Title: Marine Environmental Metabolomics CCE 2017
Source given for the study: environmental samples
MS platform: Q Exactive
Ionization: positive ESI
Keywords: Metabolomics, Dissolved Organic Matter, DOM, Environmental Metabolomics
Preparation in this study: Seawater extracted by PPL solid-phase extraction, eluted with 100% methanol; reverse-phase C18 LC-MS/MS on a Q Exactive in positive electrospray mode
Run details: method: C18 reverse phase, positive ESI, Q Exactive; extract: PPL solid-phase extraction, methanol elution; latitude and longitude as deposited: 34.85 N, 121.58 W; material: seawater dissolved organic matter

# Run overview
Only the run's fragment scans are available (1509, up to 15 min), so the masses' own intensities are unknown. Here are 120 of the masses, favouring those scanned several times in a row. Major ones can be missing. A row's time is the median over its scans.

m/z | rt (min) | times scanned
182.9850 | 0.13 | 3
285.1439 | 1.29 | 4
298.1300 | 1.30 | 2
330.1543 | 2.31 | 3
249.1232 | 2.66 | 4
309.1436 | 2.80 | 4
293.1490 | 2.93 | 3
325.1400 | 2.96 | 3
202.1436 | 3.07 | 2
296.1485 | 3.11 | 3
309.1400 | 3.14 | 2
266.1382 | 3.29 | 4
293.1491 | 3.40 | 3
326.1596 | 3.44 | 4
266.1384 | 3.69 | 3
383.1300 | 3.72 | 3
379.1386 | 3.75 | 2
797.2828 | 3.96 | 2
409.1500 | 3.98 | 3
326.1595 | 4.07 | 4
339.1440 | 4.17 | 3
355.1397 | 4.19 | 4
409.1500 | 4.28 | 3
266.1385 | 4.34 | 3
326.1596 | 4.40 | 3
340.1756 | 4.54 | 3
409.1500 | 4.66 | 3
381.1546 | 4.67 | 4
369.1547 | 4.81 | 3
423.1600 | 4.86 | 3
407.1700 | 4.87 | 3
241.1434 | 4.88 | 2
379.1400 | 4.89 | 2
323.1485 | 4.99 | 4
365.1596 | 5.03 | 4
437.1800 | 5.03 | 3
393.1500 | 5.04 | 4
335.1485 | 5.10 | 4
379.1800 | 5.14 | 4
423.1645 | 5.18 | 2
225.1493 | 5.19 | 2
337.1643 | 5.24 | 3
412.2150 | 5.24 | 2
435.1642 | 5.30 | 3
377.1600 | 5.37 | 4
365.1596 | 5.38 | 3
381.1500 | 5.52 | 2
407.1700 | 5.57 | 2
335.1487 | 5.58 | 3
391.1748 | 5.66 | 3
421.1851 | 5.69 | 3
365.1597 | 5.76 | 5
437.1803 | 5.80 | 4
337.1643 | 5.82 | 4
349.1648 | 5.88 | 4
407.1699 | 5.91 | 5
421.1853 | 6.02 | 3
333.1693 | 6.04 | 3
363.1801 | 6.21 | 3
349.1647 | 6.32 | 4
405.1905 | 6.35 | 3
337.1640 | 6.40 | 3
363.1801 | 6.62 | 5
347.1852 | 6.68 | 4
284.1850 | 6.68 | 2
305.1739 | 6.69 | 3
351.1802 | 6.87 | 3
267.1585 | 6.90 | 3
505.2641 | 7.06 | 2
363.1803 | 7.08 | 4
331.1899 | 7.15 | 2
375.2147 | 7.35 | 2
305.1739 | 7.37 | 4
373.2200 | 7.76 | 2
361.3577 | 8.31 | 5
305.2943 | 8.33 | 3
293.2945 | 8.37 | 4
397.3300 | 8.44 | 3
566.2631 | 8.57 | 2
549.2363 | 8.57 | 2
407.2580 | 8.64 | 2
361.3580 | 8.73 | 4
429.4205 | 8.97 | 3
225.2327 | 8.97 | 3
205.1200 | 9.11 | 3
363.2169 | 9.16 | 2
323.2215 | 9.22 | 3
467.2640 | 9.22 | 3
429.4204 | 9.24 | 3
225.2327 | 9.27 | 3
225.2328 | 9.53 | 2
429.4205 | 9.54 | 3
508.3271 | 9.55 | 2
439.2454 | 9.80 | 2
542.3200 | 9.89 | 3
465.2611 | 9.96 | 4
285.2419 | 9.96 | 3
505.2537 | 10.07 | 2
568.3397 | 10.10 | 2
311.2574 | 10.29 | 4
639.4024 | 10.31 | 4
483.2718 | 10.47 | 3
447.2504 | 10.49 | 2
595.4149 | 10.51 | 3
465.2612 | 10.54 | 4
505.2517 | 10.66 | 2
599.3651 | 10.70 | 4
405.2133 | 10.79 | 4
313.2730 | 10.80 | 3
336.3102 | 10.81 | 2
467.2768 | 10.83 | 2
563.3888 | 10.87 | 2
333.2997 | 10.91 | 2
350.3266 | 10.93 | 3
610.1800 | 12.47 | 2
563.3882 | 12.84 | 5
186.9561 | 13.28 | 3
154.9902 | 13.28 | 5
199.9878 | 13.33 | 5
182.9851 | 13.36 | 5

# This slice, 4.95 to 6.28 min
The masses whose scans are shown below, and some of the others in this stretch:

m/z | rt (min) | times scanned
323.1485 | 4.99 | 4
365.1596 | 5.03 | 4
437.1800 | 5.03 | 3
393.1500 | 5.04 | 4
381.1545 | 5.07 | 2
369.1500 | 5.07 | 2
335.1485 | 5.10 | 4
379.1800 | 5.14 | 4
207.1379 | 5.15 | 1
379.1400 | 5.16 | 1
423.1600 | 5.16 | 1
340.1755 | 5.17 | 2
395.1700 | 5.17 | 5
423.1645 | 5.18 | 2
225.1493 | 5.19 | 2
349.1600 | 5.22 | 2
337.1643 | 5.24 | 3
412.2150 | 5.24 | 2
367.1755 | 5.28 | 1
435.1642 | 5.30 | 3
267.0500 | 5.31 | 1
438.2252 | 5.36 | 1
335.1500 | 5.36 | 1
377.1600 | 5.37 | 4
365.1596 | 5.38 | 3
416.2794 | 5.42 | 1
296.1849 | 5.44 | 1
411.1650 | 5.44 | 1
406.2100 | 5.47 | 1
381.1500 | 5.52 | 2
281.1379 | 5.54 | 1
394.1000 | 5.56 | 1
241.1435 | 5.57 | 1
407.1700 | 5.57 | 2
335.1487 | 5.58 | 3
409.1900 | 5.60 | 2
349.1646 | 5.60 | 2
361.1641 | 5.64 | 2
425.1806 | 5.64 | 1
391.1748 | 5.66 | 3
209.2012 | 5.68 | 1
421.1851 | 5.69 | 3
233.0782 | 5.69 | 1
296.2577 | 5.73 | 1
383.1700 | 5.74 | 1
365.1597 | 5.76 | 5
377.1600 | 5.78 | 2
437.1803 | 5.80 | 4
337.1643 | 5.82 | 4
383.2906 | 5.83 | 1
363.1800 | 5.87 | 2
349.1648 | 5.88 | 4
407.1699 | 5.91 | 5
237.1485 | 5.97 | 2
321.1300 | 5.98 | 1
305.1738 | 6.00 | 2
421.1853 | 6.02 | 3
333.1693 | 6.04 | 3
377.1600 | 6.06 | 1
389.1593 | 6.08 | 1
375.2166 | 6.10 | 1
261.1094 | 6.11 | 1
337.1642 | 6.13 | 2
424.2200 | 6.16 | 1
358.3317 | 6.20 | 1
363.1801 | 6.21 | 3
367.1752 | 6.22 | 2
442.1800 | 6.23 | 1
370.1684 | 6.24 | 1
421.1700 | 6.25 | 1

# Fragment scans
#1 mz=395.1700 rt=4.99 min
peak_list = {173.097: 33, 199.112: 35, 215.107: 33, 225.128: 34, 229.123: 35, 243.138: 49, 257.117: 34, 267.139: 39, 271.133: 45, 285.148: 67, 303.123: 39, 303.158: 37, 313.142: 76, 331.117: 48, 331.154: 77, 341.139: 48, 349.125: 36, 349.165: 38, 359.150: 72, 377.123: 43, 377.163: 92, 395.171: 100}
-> Likely formula C20H26O8 ([M+H]+, ion C20H27O8+). Likely class: Prenol lipids.
Peak formulas, by exact mass: 199.112 = C14H15O+; 215.107 = C14H15O2+; 225.128 = C16H17O+; 229.123 = C15H17O2+; 243.138 = C16H19O2+; 257.117 = C16H17O3+; 267.139 = C18H19O2+; 271.133 = C17H19O3+; 285.148 = C18H21O3+; 303.123 = C17H19O5+ (loss of C3H8O3); 303.158 = C18H23O4+ (loss of C2H4O4); 331.117 = C18H19O6+; 331.154 = C19H23O5+ (loss of CH2O2 + H2O); 341.139 = C20H21O5+ (loss of 3 H2O); 349.165 = C19H25O6+ (loss of CH2O2); 359.150 = C20H23O6+ (loss of 2 H2O); 395.171 = C20H27O8+ (precursor)

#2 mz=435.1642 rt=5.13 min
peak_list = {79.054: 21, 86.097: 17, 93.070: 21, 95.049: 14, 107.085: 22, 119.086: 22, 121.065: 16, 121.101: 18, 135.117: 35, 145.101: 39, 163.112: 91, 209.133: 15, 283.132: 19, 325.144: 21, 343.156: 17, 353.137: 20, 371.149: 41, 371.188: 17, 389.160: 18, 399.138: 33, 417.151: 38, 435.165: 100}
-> Precursor loses CH2O2 to 389.160, CH2O2 + H2O to 371.149. Low-mass fragments fit 163.112 C11H15O+, 135.117 C10H15+, 121.065 C8H9O+, 119.086 C9H11+, 107.085 C8H11+, 95.049 C6H7O+, 93.070 C7H9+, 86.097 C5H12N+, 79.054 C6H7+.

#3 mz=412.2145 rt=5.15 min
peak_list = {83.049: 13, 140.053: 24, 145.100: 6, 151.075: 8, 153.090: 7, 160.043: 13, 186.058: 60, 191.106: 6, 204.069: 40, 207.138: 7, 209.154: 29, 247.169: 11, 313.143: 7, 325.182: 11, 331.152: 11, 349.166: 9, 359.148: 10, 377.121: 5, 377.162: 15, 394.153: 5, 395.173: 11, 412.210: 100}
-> Low-mass fragments fit 83.049 C5H7O+. Tentative formulas, best first: C21H34NO5S+, score 0.19.

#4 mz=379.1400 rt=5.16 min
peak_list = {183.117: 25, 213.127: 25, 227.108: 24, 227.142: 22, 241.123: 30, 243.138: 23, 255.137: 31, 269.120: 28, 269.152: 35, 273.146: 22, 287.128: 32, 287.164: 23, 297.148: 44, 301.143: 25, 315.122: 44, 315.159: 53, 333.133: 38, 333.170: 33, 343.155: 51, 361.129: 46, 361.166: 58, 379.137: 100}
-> Ion formula C19H23O8+; adduct and structure open.
Peak formulas, by exact mass: 183.117 = C14H15+; 213.127 = C15H17O+; 227.108 = C15H15O2+; 227.142 = C16H19O+; 241.123 = C16H17O2+; 243.138 = C16H19O2+; 287.128 = C17H19O4+ (loss of C2H4O4); 301.143 = C18H21O4+ (loss of CH2O4); 315.122 = C18H19O5+ (loss of CH2O2 + H2O); 333.133 = C18H21O6+ (loss of CH2O2); 361.129 = C19H21O7+ (loss of H2O); 379.137 = C19H23O8+ (precursor)

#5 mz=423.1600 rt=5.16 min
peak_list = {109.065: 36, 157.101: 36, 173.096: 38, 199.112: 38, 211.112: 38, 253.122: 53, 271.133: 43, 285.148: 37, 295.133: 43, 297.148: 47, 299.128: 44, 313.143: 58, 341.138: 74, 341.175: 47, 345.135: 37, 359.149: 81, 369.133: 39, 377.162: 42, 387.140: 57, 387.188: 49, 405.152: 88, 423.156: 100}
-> Reads as metal adduct ion.

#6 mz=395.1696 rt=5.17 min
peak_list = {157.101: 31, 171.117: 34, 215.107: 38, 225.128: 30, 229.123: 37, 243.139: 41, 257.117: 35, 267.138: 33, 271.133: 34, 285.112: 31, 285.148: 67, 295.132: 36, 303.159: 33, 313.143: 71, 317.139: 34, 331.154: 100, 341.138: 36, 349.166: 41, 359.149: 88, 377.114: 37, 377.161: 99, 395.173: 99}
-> Precursor loses 2 H2O to 359.149, CH2O2 to 349.166, CH2O2 + H2O to 331.154, C6H12O6 to 215.107. Low-mass fragments fit 171.117 C13H15+, 157.101 C12H13+.

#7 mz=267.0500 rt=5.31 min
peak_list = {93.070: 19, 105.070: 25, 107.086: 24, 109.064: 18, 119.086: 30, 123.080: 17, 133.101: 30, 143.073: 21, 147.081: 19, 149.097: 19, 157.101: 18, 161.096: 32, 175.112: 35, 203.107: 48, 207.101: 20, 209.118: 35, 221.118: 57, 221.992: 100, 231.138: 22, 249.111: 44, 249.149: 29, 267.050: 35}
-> Likely formula C12H15BrN2 ([M+H]+, ion C12H16BrN2+). Some main peaks are unassigned, so the spectrum may be mixed.

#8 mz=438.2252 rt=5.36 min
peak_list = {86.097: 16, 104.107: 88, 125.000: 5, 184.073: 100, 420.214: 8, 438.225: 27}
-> Likely formula C19H36NO8P ([M+H]+, ion C19H37NO8P+). Likely class: Glycerophospholipids.
Peak formulas, by exact mass: 86.097 = C5H12N+; 104.107 = C5H14NO+; 125.000 = C2H6O4P+; 184.073 = C5H15NO4P+; 420.214 = C19H35NO7P+ (loss of H2O); 438.225 = C19H37NO8P+ (precursor)

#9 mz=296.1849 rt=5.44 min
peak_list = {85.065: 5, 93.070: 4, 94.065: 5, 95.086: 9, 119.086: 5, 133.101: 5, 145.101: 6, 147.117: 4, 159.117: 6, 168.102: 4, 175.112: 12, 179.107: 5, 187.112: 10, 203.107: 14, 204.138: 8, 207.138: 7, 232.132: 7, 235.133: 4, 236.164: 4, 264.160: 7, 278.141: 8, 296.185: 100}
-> Ion formula probably C16H26NO4+. The call may need more than this one scan.
Peak formulas, by exact mass: 85.065 = C5H9O+; 93.070 = C7H9+; 95.086 = C7H11+; 119.086 = C9H11+; 147.117 = C11H15+; 159.117 = C12H15+; 168.102 = C9H14NO2+; 175.112 = C12H15O+; 179.107 = C11H15O2+; 187.112 = C13H15O+; 203.107 = C13H15O2+; 204.138 = C13H18NO+ (loss of C3H8O3); 207.138 = C13H19O2+ (loss of C3H7NO2); 235.133 = C14H19O3+ (loss of C2H7NO); 236.164 = C14H22NO2+ (loss of C2H4O2); 264.160 = C15H22NO3+ (loss of CH4O); 296.185 = C16H26NO4+ (precursor)

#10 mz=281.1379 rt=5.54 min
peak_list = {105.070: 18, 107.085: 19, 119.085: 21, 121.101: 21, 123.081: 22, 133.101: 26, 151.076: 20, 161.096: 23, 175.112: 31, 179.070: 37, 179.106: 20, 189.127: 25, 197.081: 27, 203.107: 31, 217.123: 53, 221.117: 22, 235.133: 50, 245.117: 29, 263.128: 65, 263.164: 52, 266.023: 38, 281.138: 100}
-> Likely formula C15H20O5 ([M+H]+, ion C15H21O5+).
Peak formulas, by exact mass: 105.070 = C8H9+; 107.085 = C8H11+; 119.085 = C9H11+; 123.081 = C8H11O+; 151.076 = C9H11O2+; 161.096 = C11H13O+; 175.112 = C12H15O+; 179.070 = C10H11O3+; 179.106 = C11H15O2+; 189.127 = C13H17O+ (loss of C2H4O4); 197.081 = C10H13O4+ (loss of C5H8O); 203.107 = C13H15O2+ (loss of C2H6O3); 217.123 = C14H17O2+ (loss of CH2O2 + H2O); 221.117 = C13H17O3+ (loss of C2H4O2); 235.133 = C14H19O3+ (loss of CH2O2); 245.117 = C15H17O3+ (loss of 2 H2O); 263.128 = C15H19O4+ (loss of H2O); 281.138 = C15H21O5+ (precursor)

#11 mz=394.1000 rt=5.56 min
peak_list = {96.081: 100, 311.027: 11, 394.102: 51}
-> Low-mass fragments fit 96.081 C6H10N+.

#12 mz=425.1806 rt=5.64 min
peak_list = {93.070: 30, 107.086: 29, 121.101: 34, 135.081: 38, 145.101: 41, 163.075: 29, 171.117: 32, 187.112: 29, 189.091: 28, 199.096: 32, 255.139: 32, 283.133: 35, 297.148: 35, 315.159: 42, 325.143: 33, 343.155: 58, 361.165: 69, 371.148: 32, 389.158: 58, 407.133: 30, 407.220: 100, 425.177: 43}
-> Likely formula C21H28O9 ([M+H]+, ion C21H29O9+).
Peak formulas, by exact mass: 93.070 = C7H9+; 107.086 = C8H11+; 135.081 = C9H11O+; 163.075 = C10H11O2+; 171.117 = C13H15+; 187.112 = C13H15O+; 189.091 = C12H13O2+; 199.096 = C10H15O4+; 255.139 = C17H19O2+; 283.133 = C18H19O3+; 297.148 = C19H21O3+; 315.159 = C19H23O4+; 325.143 = C20H21O4+; 343.155 = C20H23O5+; 361.165 = C20H25O6+ (loss of CH2O2 + H2O); 371.148 = C21H23O6+ (loss of 3 H2O); 425.177 = C21H29O9+ (precursor)

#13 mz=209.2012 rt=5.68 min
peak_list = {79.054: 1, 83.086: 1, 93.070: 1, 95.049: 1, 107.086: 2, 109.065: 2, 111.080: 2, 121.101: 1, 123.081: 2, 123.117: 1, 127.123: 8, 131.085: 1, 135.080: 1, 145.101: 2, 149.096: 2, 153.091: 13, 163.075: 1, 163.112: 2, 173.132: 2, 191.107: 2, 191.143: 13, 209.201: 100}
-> Ion formula probably C13H25N2+. The call may need more than this one scan.

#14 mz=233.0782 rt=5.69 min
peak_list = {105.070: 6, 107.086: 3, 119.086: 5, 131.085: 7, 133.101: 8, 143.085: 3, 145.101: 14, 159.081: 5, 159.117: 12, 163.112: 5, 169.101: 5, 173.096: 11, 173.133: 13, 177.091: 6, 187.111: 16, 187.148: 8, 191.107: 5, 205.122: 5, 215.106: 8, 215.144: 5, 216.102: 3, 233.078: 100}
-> Likely formula C11H14O4 ([M+Na]+, ion C11H14NaO4+).

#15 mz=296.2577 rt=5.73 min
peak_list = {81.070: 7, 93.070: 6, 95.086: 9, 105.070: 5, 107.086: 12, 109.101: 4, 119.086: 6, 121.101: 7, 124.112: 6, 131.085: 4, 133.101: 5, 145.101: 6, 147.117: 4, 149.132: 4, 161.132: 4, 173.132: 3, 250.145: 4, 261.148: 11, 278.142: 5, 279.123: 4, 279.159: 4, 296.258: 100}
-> Low-mass fragments fit 149.132 C11H17+, 124.112 C8H14N+, 109.101 C8H13+, 107.086 C8H11+, 95.086 C7H11+, 93.070 C7H9+, 81.070 C6H9+.

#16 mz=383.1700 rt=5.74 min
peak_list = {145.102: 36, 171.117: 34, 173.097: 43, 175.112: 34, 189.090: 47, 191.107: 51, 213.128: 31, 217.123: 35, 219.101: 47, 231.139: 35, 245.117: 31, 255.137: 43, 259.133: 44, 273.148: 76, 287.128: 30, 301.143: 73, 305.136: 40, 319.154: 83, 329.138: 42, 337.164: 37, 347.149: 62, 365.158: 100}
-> Likely formula C19H26O8 ([M+H]+, ion C19H27O8+).
Peak formulas, by exact mass: 171.117 = C13H15+; 173.097 = C12H13O+; 175.112 = C12H15O+; 189.090 = C12H13O2+; 191.107 = C12H15O2+; 213.128 = C15H17O+; 217.123 = C14H17O2+; 219.101 = C13H15O3+; 231.139 = C15H19O2+; 245.117 = C15H17O3+; 259.133 = C16H19O3+; 273.148 = C17H21O3+; 287.128 = C17H19O4+; 301.143 = C18H21O4+; 319.154 = C18H23O5+ (loss of CH2O2 + H2O); 329.138 = C19H21O5+ (loss of 3 H2O); 337.164 = C18H25O6+ (loss of CH2O2); 347.149 = C19H23O6+ (loss of 2 H2O)

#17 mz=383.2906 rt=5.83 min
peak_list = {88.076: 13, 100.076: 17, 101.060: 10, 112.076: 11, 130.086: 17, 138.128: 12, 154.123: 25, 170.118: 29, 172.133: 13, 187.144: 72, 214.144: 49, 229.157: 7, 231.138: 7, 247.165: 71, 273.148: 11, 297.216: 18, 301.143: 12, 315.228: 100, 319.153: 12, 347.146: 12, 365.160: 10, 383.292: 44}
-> Precursor loses C5H8 to 315.228. Low-mass fragments fit 172.133 C9H18NO2+, 170.118 C9H16NO2+, 154.123 C9H16NO+, 138.128 C9H16N+, 130.086 C6H12NO2+, 112.076 C6H10NO+, 101.060 C5H9O2+, 100.076 C5H10NO+, 88.076 C4H10NO+. Tentative formulas, best first: C21H39N2O4+, score 0.36.

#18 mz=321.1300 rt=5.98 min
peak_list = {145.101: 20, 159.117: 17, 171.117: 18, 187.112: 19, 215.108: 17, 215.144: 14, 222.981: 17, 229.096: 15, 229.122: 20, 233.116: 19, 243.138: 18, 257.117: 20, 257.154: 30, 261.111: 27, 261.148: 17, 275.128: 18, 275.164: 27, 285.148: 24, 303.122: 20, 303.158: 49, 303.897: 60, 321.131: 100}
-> Ion formula C15H22NaO6+; adduct and structure open. This scan alone may not settle the call.

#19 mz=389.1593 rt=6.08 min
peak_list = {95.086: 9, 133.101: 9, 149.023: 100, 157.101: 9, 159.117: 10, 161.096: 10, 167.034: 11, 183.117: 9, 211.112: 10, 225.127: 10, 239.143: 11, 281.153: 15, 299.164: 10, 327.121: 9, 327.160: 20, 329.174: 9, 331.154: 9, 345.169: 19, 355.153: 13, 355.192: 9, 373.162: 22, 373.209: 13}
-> Ion formula probably C21H25O7+.
Peak formulas, by exact mass: 95.086 = C7H11+; 149.023 = C8H5O3+; 157.101 = C12H13+; 159.117 = C12H15+; 161.096 = C11H13O+; 167.034 = C8H7O4+; 183.117 = C14H15+; 211.112 = C15H15O+; 225.127 = C16H17O+; 239.143 = C17H19O+; 281.153 = C19H21O2+; 299.164 = C19H23O3+ (loss of C2H2O4); 327.160 = C20H23O4+ (loss of CH2O3); 331.154 = C19H23O5+ (loss of C2H2O2); 345.169 = C20H25O5+ (loss of CO2)

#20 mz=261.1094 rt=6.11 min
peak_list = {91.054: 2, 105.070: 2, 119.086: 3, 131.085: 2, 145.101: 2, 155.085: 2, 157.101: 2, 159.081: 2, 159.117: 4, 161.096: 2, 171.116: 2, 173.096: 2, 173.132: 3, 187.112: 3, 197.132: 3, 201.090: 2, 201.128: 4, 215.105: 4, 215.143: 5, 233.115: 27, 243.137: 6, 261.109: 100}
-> Likely formula C13H18O4 ([M+Na]+, ion C13H18NaO4+). Another ion of the same compound would help confirm this.
Peak formulas, by exact mass: 91.054 = C7H7+; 105.070 = C8H9+; 119.086 = C9H11+; 131.085 = C10H11+; 155.085 = C12H11+; 157.101 = C12H13+; 159.081 = C11H11O+; 159.117 = C12H15+; 161.096 = C11H13O+; 173.096 = C12H13O+; 187.112 = C13H15O+; 201.090 = C13H13O2+; 215.105 = C12H16NaO2+ (loss of CH2O2); 233.115 = C12H18NaO3+ (loss of CO); 261.109 = C13H18NaO4+ (precursor)

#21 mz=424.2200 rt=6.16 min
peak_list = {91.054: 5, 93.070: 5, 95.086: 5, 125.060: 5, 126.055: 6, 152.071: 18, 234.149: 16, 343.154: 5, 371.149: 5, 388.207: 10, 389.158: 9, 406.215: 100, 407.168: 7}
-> Low-mass fragments fit 152.071 C8H10NO2+, 126.055 C6H8NO2+, 93.070 C7H9+, 91.054 C7H7+.

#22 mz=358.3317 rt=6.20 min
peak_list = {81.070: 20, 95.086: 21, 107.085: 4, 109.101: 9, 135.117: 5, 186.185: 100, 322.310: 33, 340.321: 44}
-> Likely formula C21H43NO3 ([M+H]+, ion C21H44NO3+).
Peak formulas, by exact mass: 81.070 = C6H9+; 95.086 = C7H11+; 107.085 = C8H11+; 109.101 = C8H13+; 135.117 = C10H15+; 186.185 = C11H24NO+; 322.310 = C21H40NO+ (loss of 2 H2O); 340.321 = C21H42NO2+ (loss of H2O)

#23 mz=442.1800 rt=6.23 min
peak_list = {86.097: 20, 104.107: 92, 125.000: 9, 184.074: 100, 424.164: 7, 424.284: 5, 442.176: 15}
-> Low-mass fragments fit 104.107 C5H14NO+, 86.097 C5H12N+.

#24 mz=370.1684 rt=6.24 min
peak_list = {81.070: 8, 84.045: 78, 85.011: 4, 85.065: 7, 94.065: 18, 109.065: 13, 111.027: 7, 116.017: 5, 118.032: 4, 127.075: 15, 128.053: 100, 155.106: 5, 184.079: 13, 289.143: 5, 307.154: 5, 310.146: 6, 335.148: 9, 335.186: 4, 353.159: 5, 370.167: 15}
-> Likely formula C18H27NO5S ([M+H]+, ion C18H28NO5S+).
Peak formulas, by exact mass: 81.070 = C6H9+; 84.045 = C4H6NO+; 85.011 = C4H5S+; 85.065 = C5H9O+; 94.065 = C6H8N+; 109.065 = C7H9O+; 111.027 = C6H7S+; 116.017 = C4H6NOS+; 118.032 = C4H8NOS+; 127.075 = C7H11O2+; 128.053 = C6H10NS+; 155.106 = C9H15O2+; 184.079 = C9H14NOS+; 289.143 = C17H21O4+; 307.154 = C17H23O5+ (loss of CH5NS); 370.167 = C18H28NO5S+ (precursor)

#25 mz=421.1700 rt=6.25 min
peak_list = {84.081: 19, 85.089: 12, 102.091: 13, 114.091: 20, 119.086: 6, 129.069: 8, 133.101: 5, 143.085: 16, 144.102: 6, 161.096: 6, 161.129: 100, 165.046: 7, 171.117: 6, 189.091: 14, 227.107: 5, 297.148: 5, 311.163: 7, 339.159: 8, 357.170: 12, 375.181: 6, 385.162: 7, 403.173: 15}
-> Low-mass fragments fit 171.117 C13H15+, 161.129 C7H17N2O2+, 144.102 C7H14NO2+, 143.085 C11H11+, 129.069 C10H9+, 119.086 C9H11+, 114.091 C6H12NO+, 102.091 C5H12NO+, 84.081 C5H10N+.

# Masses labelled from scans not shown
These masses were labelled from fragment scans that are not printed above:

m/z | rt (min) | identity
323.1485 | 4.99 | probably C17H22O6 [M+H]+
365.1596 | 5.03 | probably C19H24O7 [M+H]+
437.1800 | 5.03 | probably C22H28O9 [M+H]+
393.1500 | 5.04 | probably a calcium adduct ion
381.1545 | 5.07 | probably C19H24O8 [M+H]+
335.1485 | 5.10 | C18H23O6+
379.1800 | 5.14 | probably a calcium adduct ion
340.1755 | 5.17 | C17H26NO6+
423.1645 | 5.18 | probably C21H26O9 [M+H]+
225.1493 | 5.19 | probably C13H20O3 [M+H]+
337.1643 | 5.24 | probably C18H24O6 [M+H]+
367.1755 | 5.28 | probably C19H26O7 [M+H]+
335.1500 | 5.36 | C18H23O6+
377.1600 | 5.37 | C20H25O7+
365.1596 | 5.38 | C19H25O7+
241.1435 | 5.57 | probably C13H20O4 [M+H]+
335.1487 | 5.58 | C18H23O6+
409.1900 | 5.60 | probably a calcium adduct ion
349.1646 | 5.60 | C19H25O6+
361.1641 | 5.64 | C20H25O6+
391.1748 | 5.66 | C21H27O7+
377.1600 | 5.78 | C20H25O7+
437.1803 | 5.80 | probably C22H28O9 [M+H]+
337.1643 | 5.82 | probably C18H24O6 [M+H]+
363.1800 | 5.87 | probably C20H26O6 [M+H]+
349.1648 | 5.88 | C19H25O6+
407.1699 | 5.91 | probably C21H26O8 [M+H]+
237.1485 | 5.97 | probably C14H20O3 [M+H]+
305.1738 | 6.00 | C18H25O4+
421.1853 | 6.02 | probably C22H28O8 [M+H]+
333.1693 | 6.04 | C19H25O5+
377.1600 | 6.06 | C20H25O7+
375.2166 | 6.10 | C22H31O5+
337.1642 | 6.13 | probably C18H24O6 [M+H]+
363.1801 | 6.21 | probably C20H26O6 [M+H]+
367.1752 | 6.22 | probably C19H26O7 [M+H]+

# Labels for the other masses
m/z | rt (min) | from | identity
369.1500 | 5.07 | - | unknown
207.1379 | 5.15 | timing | probably [M+H-H2O]+ of the molecule that gives 225.1493 (C13H20O3)
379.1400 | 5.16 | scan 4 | C19H23O8+
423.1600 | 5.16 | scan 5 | probably a metal adduct ion
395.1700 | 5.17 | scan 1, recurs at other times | probably C20H26O8 [M+H]+ (perhaps background, or a peak's tail)
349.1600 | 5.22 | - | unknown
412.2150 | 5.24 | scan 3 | unknown
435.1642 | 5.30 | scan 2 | unknown
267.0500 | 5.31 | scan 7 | probably C12H15BrN2 [M+H]+ (the spectrum may be mixed)
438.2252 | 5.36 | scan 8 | probably C19H36NO8P [M+H]+
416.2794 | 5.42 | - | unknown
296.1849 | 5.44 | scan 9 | tentatively C16H26NO4+
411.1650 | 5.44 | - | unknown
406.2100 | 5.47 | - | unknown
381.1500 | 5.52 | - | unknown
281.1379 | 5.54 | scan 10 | probably C15H20O5 [M+H]+
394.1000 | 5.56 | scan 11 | unknown
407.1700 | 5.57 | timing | probably [M+H-H2O]+ of the molecule that gives 425.1806 (C21H28O9)
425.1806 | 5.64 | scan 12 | probably C21H28O9 [M+H]+
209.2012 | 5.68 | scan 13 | tentatively C13H25N2+
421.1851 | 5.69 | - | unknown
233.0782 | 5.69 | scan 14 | probably C11H14O4 [M+Na]+
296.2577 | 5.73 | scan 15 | unknown
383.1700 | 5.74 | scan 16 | probably C19H26O8 [M+H]+
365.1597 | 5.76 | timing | probably [M+H-H2O]+ of the molecule that gives 383.1700 (C19H26O8)
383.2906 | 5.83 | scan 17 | unknown
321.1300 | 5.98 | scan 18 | probably C15H22NaO6+
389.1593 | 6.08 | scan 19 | tentatively C21H25O7+
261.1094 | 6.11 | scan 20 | probably C13H18O4 [M+Na]+
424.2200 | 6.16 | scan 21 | unknown
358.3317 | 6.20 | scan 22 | probably C21H43NO3 [M+H]+
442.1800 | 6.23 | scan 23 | unknown
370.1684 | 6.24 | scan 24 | probably C18H27NO5S [M+H]+
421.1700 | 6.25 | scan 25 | unknown

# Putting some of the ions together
- At 5.19 min, 2 masses probably come from one molecule, C13H20O3: 225.1493 [M+H]+ and 207.1379 [M+H-H2O]+.
- At 5.64 min, 2 masses probably come from one molecule, C21H28O9: 425.1806 [M+H]+ and 407.1700 [M+H-H2O]+.
- At 5.74 min, 2 masses probably come from one molecule, C19H26O8: 383.1700 [M+H]+ and 365.1597 [M+H-H2O]+.